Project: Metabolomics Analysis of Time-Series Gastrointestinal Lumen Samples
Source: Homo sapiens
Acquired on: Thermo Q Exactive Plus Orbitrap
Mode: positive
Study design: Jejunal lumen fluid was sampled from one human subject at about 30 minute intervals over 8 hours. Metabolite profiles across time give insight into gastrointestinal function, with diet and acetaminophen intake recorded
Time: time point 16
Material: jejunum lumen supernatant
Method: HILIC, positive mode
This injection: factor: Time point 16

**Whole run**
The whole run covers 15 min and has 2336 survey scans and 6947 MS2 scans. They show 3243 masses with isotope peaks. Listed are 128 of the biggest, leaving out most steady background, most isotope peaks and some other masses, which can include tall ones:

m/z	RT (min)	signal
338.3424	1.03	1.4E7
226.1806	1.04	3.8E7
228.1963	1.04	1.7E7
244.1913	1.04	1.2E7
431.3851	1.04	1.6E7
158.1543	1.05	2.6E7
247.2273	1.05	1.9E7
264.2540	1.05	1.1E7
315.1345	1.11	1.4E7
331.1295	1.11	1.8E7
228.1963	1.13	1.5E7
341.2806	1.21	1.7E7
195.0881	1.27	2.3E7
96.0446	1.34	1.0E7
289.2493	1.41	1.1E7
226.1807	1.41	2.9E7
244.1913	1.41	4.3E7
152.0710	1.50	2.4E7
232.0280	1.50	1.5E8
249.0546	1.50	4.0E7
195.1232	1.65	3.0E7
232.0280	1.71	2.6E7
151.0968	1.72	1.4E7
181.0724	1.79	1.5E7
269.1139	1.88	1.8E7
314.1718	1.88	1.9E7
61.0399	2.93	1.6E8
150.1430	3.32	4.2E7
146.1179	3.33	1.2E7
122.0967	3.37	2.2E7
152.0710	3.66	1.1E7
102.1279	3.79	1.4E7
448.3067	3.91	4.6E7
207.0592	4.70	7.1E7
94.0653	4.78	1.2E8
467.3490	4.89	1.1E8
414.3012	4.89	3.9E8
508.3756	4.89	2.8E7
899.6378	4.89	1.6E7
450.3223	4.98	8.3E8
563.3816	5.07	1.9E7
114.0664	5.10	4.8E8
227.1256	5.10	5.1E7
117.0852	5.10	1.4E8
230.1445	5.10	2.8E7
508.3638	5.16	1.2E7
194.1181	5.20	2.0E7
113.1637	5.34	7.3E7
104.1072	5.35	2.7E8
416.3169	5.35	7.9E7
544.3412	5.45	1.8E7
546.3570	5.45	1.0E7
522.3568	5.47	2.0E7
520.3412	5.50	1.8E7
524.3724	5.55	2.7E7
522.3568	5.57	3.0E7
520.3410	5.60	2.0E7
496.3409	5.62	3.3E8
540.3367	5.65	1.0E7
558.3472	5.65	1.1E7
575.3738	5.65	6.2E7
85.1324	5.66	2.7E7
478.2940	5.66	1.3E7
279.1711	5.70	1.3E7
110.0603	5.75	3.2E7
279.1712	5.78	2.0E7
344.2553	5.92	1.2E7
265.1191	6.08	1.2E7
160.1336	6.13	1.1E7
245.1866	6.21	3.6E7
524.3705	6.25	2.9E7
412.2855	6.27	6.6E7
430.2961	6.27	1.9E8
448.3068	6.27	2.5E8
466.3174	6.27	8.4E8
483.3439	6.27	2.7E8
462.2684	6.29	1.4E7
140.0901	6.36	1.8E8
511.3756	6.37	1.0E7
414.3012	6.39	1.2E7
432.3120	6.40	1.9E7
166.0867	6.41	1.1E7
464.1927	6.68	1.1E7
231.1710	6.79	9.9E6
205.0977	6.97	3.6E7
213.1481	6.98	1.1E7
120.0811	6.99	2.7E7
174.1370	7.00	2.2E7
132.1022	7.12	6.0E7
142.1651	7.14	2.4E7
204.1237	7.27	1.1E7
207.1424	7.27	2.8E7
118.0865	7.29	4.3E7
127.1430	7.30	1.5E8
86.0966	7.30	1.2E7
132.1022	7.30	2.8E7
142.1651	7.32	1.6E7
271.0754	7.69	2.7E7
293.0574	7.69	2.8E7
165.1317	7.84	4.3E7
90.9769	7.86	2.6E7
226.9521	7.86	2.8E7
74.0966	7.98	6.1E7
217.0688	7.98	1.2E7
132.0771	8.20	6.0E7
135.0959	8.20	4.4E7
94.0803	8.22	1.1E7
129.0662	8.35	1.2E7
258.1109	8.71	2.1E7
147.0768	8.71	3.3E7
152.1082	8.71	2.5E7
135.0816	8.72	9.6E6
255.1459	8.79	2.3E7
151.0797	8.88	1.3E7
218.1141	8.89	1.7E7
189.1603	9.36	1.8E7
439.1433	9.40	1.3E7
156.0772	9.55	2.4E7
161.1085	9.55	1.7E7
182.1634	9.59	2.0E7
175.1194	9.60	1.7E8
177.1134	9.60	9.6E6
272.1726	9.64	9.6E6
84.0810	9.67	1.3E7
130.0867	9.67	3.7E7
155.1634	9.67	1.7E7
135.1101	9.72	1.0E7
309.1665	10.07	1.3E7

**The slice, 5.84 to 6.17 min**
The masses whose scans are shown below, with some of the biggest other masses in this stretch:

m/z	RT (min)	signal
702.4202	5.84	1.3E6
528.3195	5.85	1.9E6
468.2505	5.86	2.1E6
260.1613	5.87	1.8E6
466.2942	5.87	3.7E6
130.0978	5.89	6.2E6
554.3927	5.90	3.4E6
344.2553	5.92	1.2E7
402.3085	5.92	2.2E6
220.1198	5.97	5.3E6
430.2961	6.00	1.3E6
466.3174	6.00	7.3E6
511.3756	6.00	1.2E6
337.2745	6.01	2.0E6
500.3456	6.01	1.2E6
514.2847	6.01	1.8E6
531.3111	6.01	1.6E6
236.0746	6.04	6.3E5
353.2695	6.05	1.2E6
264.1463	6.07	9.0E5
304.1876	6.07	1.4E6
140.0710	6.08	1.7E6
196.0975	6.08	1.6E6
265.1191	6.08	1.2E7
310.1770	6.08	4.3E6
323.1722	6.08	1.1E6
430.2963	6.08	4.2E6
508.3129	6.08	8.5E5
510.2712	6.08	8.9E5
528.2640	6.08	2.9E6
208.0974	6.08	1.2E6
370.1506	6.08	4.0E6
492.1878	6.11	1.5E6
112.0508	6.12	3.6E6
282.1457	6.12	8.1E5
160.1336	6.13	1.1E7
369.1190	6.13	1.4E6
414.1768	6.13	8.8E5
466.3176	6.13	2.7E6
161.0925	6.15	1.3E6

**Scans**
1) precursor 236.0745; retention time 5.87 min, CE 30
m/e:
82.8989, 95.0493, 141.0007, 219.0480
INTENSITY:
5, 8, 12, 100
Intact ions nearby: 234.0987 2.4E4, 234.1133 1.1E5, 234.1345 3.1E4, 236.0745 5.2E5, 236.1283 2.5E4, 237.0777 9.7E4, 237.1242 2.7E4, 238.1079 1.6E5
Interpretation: C12H10O2S, seen as [M+NH4]+; assigned to Diphenylsulfone, O=S(=O)(c1ccccc1)c1ccccc1. Confidence 0.95.
Possible structures for C12H10O2S [M+NH4]+ (probability):
Diphenylsulfone, O=S(=O)(c1ccccc1)c1ccccc1 (95%)
other (5%)
Assigned peaks:
m/z 95.0493 C6H7O+
m/z 141.0007 C6H5O2S+ (C6H9N lost)
m/z 219.0480 C12H11O2S+ (NH3 lost)

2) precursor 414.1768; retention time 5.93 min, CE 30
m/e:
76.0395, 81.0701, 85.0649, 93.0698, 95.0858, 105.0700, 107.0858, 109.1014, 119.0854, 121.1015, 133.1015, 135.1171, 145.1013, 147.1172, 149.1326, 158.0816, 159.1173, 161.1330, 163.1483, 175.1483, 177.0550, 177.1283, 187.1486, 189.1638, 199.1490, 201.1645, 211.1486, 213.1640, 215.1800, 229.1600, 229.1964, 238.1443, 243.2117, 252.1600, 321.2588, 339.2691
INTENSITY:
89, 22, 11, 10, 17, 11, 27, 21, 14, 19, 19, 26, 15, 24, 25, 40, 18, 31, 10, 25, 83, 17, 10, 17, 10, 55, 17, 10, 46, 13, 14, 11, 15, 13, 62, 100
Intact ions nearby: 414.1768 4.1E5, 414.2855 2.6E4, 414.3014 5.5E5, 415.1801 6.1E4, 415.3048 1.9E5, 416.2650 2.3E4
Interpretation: Ion formula probably C19H28NO9+. A better scan would help confirm this. Confidence 0.78. The spectrum may be mixed.
Assigned peaks:
m/z 81.0701 C6H9+
m/z 85.0649 C5H9O+
m/z 93.0698 C7H9+
m/z 95.0858 C7H11+
m/z 105.0700 C8H9+
m/z 107.0858 C8H11+
m/z 109.1014 C8H13+
m/z 119.0854 C9H11+
m/z 121.1015 C9H13+
m/z 133.1015 C10H13+
m/z 135.1171 C10H15+
m/z 145.1013 C11H13+
m/z 147.1172 C11H15+
m/z 149.1326 C11H17+
m/z 158.0816 C7H12NO3+
m/z 159.1173 C12H15+
m/z 161.1330 C12H17+
m/z 163.1483 C12H19+
m/z 175.1483 C13H19+
m/z 177.0550 C10H9O3+
m/z 177.1283 C12H17O+
m/z 187.1486 C14H19+
m/z 189.1638 C14H21+
m/z 199.1490 C15H19+
m/z 201.1645 C15H21+
m/z 211.1486 C16H19+
m/z 213.1640 C16H21+
m/z 215.1800 C16H23+
m/z 229.1600 C16H21O+
m/z 229.1964 C17H25+
m/z 238.1443 C13H20NO3+
m/z 252.1600 C14H22NO3+

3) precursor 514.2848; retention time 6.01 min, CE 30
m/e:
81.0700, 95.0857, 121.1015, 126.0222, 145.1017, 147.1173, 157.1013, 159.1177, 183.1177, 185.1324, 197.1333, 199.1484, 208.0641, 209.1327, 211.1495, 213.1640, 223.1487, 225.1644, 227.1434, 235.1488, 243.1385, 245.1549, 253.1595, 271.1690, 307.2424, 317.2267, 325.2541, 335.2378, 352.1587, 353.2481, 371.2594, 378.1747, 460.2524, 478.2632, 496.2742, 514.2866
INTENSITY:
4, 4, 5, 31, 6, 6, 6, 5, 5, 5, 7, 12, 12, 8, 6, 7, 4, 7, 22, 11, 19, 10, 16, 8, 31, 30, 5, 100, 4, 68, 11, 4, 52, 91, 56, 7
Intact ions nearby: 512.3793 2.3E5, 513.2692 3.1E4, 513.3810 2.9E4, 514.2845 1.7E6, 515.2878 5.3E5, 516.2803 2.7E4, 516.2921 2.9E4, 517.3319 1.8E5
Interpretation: Composition C26H44NO7S+; not identified further. Confidence 1.00.
Assigned peaks:
m/z 81.0700 C6H9+
m/z 121.1015 C9H13+
m/z 126.0222 C2H8NO3S+
m/z 145.1017 C11H13+
m/z 147.1173 C11H15+
m/z 157.1013 C12H13+
m/z 159.1177 C12H15+
m/z 183.1177 C14H15+
m/z 185.1324 C14H17+
m/z 197.1333 C15H17+
m/z 199.1484 C15H19+
m/z 208.0641 C7H14NO4S+
m/z 209.1327 C16H17+
m/z 211.1495 C16H19+
m/z 213.1640 C16H21+
m/z 223.1487 C17H19+
m/z 225.1644 C17H21+
m/z 227.1434 C16H19O+
m/z 235.1488 C18H19+
m/z 243.1385 C16H19O2+
m/z 245.1549 C16H21O2+
m/z 253.1595 C18H21O+
m/z 271.1690 C18H23O2+
m/z 307.2424 C23H31+
m/z 317.2267 C24H29+
m/z 325.2541 C23H33O+
m/z 335.2378 C24H31O+
m/z 353.2481 C24H33O2+
m/z 371.2594 C24H35O3+
m/z 460.2524 C26H38NO4S+ (3 H2O lost)
m/z 478.2632 C26H40NO5S+ (2 H2O lost)
m/z 496.2742 C26H42NO6S+ (H2O lost)
m/z 514.2866 C26H44NO7S+ precursor

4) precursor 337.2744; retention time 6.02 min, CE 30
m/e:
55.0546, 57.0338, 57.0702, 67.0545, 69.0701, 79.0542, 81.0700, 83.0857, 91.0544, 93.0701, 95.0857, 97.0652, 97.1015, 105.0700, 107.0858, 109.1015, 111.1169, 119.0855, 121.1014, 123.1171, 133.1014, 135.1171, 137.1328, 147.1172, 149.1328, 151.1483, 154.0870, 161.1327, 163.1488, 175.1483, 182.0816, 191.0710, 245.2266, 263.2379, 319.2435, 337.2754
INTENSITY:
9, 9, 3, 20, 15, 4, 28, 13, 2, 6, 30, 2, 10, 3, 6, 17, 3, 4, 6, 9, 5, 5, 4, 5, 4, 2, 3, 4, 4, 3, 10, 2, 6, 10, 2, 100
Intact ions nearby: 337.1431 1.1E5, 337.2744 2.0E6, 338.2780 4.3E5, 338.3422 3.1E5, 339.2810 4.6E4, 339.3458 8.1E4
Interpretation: Composition C21H37O3+; not identified further. Confidence 1.00.
Assigned peaks:
m/z 55.0546 C4H7+
m/z 57.0338 C3H5O+
m/z 57.0702 C4H9+
m/z 67.0545 C5H7+
m/z 69.0701 C5H9+
m/z 79.0542 C6H7+
m/z 81.0700 C6H9+
m/z 83.0857 C6H11+
m/z 91.0544 C7H7+
m/z 93.0701 C7H9+
m/z 95.0857 C7H11+
m/z 97.0652 C6H9O+
m/z 97.1015 C7H13+
m/z 105.0700 C8H9+
m/z 107.0858 C8H11+
m/z 109.1015 C8H13+
m/z 111.1169 C8H15+
m/z 119.0855 C9H11+
m/z 121.1014 C9H13+
m/z 123.1171 C9H15+
m/z 133.1014 C10H13+
m/z 135.1171 C10H15+
m/z 137.1328 C10H17+
m/z 147.1172 C11H15+
m/z 149.1328 C11H17+
m/z 151.1483 C11H19+
m/z 161.1327 C12H17+
m/z 163.1488 C12H19+
m/z 175.1483 C13H19+
m/z 245.2266 C18H29+ (C3H8O3 lost)
m/z 263.2379 C18H31O+ (C3H6O2 lost)
m/z 337.2754 C21H37O3+ precursor

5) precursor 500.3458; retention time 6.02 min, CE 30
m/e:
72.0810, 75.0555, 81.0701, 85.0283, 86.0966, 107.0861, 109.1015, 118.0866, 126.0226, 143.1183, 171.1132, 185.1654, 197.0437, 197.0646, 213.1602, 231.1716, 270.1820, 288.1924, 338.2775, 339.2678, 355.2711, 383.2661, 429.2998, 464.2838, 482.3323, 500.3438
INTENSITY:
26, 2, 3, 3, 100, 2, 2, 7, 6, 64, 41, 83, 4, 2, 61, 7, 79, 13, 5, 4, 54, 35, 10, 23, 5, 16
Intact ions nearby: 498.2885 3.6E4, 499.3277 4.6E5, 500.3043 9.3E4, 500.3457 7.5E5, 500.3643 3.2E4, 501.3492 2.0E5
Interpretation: Likely formula C24H45N5O6 ([M+H]+, ion C24H46N5O6+). Confidence 0.99.
Assigned peaks:
m/z 72.0810 C4H10N+
m/z 86.0966 C5H12N+
m/z 118.0866 C5H12NO2+
m/z 143.1183 C7H15N2O+
m/z 171.1132 C8H15N2O2+
m/z 185.1654 C10H21N2O+
m/z 213.1602 C11H21N2O2+
m/z 231.1716 C11H23N2O3+
m/z 270.1820 C13H24N3O3+
m/z 288.1924 C13H26N3O4+
m/z 338.2775 C14H36N5O4+
m/z 355.2711 C18H35N4O3+
m/z 383.2661 C19H35N4O4+
m/z 500.3438 C24H46N5O6+ precursor

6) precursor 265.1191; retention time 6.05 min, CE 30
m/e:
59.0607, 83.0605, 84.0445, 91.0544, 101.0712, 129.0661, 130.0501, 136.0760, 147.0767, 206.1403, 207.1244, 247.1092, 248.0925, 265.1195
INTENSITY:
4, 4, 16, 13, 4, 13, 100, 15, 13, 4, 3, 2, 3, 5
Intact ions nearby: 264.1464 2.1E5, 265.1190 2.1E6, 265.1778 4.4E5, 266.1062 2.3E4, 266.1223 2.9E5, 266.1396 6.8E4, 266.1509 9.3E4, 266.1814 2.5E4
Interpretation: Neutral formula C13H16N2O4 ([M+H]+); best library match Phenylacetylglutamine, SMILES NC(=O)CCC(NC(=O)Cc1ccccc1)C(=O)O.
Assigned peaks:
m/z 83.0605 C4H7N2+
m/z 84.0445 C4H6NO+
m/z 91.0544 C7H7+ benzyl/tropylium
m/z 101.0712 C4H9N2O+
m/z 129.0661 C5H9N2O2+
m/z 130.0501 C5H8NO3+
m/z 136.0760 C8H10NO+
m/z 147.0767 C5H11N2O3+
m/z 247.1092 C13H15N2O3+ (H2O lost)
m/z 248.0925 C13H14NO4+ (NH3 lost)
m/z 265.1195 C13H17N2O4+ precursor

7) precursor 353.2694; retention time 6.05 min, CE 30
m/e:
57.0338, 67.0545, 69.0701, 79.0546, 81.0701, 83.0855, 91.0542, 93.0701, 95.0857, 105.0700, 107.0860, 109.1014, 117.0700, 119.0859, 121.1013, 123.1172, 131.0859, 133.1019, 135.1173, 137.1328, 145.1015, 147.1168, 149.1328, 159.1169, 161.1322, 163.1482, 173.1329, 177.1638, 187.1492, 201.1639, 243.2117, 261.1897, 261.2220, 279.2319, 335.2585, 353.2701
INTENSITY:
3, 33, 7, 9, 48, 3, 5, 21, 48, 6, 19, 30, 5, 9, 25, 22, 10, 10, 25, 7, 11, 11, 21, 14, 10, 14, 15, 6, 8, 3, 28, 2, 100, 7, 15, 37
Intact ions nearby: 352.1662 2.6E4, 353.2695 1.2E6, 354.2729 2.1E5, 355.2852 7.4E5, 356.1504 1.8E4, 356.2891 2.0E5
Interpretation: Composition C21H37O4+; not identified further. Confidence 1.00.
Assigned peaks:
m/z 67.0545 C5H7+
m/z 69.0701 C5H9+
m/z 79.0546 C6H7+
m/z 81.0701 C6H9+
m/z 91.0542 C7H7+
m/z 93.0701 C7H9+
m/z 95.0857 C7H11+
m/z 105.0700 C8H9+
m/z 107.0860 C8H11+
m/z 109.1014 C8H13+
m/z 117.0700 C9H9+
m/z 119.0859 C9H11+
m/z 121.1013 C9H13+
m/z 123.1172 C9H15+
m/z 131.0859 C10H11+
m/z 133.1019 C10H13+
m/z 135.1173 C10H15+
m/z 137.1328 C10H17+
m/z 145.1015 C11H13+
m/z 147.1168 C11H15+
m/z 149.1328 C11H17+
m/z 159.1169 C12H15+
m/z 161.1322 C12H17+
m/z 163.1482 C12H19+
m/z 173.1329 C13H17+
m/z 177.1638 C13H21+
m/z 187.1492 C14H19+
m/z 243.2117 C18H27+
m/z 261.2220 C18H29O+ (C3H8O3 lost)
m/z 279.2319 C18H31O2+ (C3H6O2 lost)
m/z 335.2585 C21H35O3+ (H2O lost)
m/z 353.2701 C21H37O4+ precursor

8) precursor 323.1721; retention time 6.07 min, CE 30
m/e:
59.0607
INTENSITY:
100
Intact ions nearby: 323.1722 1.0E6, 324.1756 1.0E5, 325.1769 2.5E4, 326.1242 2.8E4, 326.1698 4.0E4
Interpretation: Composition C15H23N4O4+; not identified further. Another ion of the same compound would help confirm this. Confidence 0.95.
Assigned peaks:
m/z 59.0607 C2H7N2+

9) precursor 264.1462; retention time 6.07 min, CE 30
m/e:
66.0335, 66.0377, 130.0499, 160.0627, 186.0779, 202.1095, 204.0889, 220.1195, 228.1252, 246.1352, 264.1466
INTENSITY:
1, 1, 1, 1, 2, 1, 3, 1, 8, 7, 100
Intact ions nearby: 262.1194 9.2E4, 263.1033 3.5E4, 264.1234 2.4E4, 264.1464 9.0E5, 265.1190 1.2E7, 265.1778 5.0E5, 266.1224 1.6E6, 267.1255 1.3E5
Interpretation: Level 4: C12H17N5O2 | [M+H]+.
Assigned peaks:
m/z 66.0335 C4H4N+
m/z 160.0627 C7H6N5+
m/z 186.0779 C9H8N5+
m/z 202.1095 C10H12N5+ (C2H6O2 lost)
m/z 204.0889 C9H10N5O+ (C3H8O lost)
m/z 220.1195 C10H14N5O+ (C2H4O lost)
m/z 228.1252 C12H14N5+ (2 H2O lost)
m/z 246.1352 C12H16N5O+ (H2O lost)
m/z 264.1466 C12H18N5O2+ precursor

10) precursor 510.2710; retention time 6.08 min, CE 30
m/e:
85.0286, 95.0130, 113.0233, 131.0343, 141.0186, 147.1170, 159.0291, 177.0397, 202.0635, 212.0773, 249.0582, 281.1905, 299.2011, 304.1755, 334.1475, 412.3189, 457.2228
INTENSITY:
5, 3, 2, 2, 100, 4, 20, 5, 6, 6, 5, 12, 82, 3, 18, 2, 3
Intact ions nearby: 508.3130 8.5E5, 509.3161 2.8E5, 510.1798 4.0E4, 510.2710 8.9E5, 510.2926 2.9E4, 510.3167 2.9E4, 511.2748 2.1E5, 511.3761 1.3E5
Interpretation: Likely formula C26H36O9 ([M+NH4]+, ion C26H40NO9+). Confidence 0.71.
Assigned peaks:
m/z 85.0286 C4H5O2+
m/z 141.0186 C6H5O4+
m/z 147.1170 C11H15+
m/z 159.0291 C6H7O5+
m/z 177.0397 C6H9O6+
m/z 212.0773 C6H14NO7+
m/z 281.1905 C20H25O+
m/z 299.2011 C20H27O2+

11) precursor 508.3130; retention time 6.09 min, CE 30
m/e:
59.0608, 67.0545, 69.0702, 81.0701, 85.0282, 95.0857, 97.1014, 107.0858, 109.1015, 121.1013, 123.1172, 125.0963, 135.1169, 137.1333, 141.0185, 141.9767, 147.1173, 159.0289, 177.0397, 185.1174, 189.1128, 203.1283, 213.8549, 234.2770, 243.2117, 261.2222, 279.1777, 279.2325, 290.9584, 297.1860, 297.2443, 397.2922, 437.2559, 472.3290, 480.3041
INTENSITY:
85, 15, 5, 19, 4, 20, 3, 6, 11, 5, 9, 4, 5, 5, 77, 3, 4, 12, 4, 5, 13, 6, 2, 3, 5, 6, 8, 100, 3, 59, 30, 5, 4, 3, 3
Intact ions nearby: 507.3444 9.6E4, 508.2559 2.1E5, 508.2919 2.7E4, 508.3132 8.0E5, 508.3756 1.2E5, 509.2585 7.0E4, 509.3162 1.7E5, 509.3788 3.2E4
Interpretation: Likely formula C24H42O10 ([M+NH4]+, ion C24H46NO10+). Confidence 0.95. Class: Fatty Acyls.
Possible structures for C24H42O10 [M+NH4]+ (probability):
12-O-Glucuronoside-13-hydroxyoctadec-9Z-enoate, CCCCCC(OC1OC(C(=O)O)C(O)C(O)C1O)C(O)CC=CCCCCCCCC(=O)O (9%)
9-Hydroxy-10-O-glucuronoside-12Z-octadecenoate, CCCCCC=CCC(OC1OC(C(=O)O)C(O)C(O)C1O)C(O)CCCCCCCC(=O)O (7%)
12-Hydroxy-13-O-glucuronoside-octadec-9Z-enoate, CCCCCC(O)C(CC=CCCCCCCCC(=O)O)OC1OC(C(=O)O)C(O)C(O)C1O (5%)
10-Hydroxy-octadec-12Z-enoate-9-glucuronide, CCCCCC=CCC(O)C(CCCCCCCC(=O)O)OC1OC(C(=O)O)C(O)C(O)C1O (3%)
other (76%)
Assigned peaks:
m/z 67.0545 C5H7+
m/z 69.0702 C5H9+
m/z 81.0701 C6H9+
m/z 85.0282 C4H5O2+
m/z 95.0857 C7H11+
m/z 107.0858 C8H11+
m/z 109.1015 C8H13+
m/z 121.1013 C9H13+
m/z 123.1172 C9H15+
m/z 125.0963 C8H13O+
m/z 135.1169 C10H15+
m/z 137.1333 C10H17+
m/z 141.0185 C6H5O4+
m/z 147.1173 C11H15+
m/z 159.0289 C6H7O5+
m/z 185.1174 C10H17O3+
m/z 189.1128 C9H17O4+
m/z 203.1283 C10H19O4+
m/z 243.2117 C18H27+
m/z 261.2222 C18H29O+
m/z 279.2325 C18H31O2+

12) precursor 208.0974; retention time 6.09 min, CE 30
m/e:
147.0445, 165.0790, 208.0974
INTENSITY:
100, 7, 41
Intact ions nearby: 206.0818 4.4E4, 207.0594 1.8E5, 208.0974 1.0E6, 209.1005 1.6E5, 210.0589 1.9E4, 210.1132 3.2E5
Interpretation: Composition C11H14NO3+; not identified further. Confidence 0.99. Class: Cinnamic acids and derivatives.
Assigned peaks:
m/z 147.0445 C9H7O2+ (C2H7NO lost)
m/z 208.0974 C11H14NO3+ precursor

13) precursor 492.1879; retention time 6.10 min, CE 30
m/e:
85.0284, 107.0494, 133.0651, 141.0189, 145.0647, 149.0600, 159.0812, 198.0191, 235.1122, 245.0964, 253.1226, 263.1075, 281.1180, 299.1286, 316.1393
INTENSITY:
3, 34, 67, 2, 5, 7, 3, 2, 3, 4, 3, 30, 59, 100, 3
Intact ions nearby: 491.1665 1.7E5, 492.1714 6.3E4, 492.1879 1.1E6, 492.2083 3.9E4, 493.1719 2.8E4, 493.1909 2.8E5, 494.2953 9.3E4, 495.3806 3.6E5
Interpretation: Tentatively Enterolactone 3''-glucuronide, O=C1OCC(Cc2cccc(OC3OC(C(=O)O)C(O)C(O)C3O)c2)C1Cc1cccc(O)c1 or a related isomer (C24H26O10, [M+NH4]+). Confidence 0.52.
Possible structures for C24H26O10 [M+NH4]+ (probability):
Enterolactone 3''-glucuronide, O=C1OCC(Cc2cccc(OC3OC(C(=O)O)C(O)C(O)C3O)c2)C1Cc1cccc(O)c1 (26%)
Enterolactone 3'-glucuronide, O=C1OCC(Cc2cccc(O)c2)C1Cc1cccc(OC2OC(C(=O)O)C(O)C(O)C2O)c1 (24%)
other (50%)
Assigned peaks:
m/z 107.0494 C7H7O+
m/z 133.0651 C9H9O+
m/z 145.0647 C10H9O+
m/z 149.0600 C9H9O2+
m/z 263.1075 C18H15O2+
m/z 281.1180 C18H17O3+
m/z 299.1286 C18H19O4+

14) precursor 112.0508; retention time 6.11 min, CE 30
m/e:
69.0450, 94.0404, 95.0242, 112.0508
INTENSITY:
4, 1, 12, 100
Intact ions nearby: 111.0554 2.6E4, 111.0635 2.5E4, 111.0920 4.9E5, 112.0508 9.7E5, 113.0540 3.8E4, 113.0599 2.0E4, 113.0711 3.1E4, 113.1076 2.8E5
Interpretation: Composition C4H6N3O+; not identified further. Confidence 1.00. Class: Diazines. May be an in-source fragment.
Assigned peaks:
m/z 69.0450 C3H5N2+ (HNCO lost)
m/z 94.0404 C4H4N3+ (H2O lost)
m/z 95.0242 C4H3N2O+ (NH3 lost)
m/z 112.0508 C4H6N3O+ precursor

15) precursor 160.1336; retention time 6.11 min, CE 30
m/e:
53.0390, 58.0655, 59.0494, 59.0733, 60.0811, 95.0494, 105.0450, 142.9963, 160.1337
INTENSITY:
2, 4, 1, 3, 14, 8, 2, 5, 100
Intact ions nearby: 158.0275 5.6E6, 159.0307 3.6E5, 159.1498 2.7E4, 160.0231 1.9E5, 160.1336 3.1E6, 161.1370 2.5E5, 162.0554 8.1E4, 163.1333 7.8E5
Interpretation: Composition C8H18NO2+; not identified further. Confidence 1.00.
Assigned peaks:
m/z 53.0390 C4H5+
m/z 58.0655 C3H8N+
m/z 59.0494 C3H7O+
m/z 60.0811 C3H10N+
m/z 160.1337 C8H18NO2+ precursor

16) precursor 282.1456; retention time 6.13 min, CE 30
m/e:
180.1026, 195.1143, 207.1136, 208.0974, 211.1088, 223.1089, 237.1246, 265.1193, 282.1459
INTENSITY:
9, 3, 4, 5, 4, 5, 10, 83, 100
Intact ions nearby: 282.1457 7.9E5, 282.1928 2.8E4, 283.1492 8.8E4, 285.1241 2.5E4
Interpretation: Composition C13H20N3O4+; not identified further. Confidence 0.99.
Assigned peaks:
m/z 180.1026 C10H14NO2+
m/z 207.1136 C11H15N2O2+ (C2H5NO2 lost)
m/z 208.0974 C11H14NO3+ (C2H6N2O lost)
m/z 211.1088 C10H15N2O3+ (C3H5NO lost)
m/z 223.1089 C11H15N2O3+ (C2H5NO lost)
m/z 237.1246 C12H17N2O3+ (CH3NO lost)
m/z 265.1193 C13H17N2O4+ (NH3 lost)
m/z 282.1459 C13H20N3O4+ precursor

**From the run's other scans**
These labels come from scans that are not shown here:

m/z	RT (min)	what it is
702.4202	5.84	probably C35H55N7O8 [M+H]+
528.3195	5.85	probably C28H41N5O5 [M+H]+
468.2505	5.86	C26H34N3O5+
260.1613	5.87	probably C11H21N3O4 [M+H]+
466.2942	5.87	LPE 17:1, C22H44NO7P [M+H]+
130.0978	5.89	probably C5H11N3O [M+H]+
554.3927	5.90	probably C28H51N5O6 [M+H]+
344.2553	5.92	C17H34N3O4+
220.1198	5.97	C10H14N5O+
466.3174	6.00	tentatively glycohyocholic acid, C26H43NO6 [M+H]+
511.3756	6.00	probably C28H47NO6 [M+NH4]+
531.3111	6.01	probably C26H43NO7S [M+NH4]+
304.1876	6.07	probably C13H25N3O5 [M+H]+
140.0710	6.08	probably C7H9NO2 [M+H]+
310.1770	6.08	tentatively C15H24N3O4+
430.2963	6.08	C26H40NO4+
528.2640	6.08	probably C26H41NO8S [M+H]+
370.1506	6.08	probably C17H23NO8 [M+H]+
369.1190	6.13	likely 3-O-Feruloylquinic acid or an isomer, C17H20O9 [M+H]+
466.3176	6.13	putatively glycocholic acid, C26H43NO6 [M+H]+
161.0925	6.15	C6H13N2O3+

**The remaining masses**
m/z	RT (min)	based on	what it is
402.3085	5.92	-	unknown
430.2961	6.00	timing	probably [M+H-2H2O]+ of the molecule that gives 466.3174 (tentatively glycohyocholic acid)
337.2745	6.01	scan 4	C21H37O3+
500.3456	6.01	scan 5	probably C24H45N5O6 [M+H]+
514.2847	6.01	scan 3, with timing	probably [M+H]+ of the molecule that gives 531.3111 (C26H43NO7S)
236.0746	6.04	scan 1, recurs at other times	Diphenylsulfone, C12H10O2S [M+NH4]+, usually a lab contaminant (perhaps background, or a peak's tail)
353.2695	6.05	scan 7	C21H37O4+
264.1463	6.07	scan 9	probably C12H17N5O2 [M+H]+
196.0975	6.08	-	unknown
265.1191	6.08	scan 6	putatively Phenylacetylglutamine, C13H16N2O4 [M+H]+
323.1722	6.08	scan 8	probably C15H23N4O4+
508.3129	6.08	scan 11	probably C24H42O10 [M+NH4]+
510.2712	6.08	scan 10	probably C26H36O9 [M+NH4]+
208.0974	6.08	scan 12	C11H14NO3+
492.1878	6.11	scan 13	tentatively Enterolactone 3''-glucuronide or an isomer, C24H26O10 [M+NH4]+
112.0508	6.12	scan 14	C4H6N3O+
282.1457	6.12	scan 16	C13H20N3O4+
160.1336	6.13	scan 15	C8H18NO2+
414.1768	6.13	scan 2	tentatively C19H28NO9+ (the spectrum may be mixed)

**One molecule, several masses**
- At 6.00 min, 2 masses probably come from one molecule, tentatively glycohyocholic acid (C26H43NO6): 466.3174 [M+H]+ and 430.2961 [M+H-2H2O]+.
- At 6.01 min, 2 masses probably come from one molecule, C26H43NO7S: 531.3111 [M+NH4]+ and 514.2847 [M+H]+.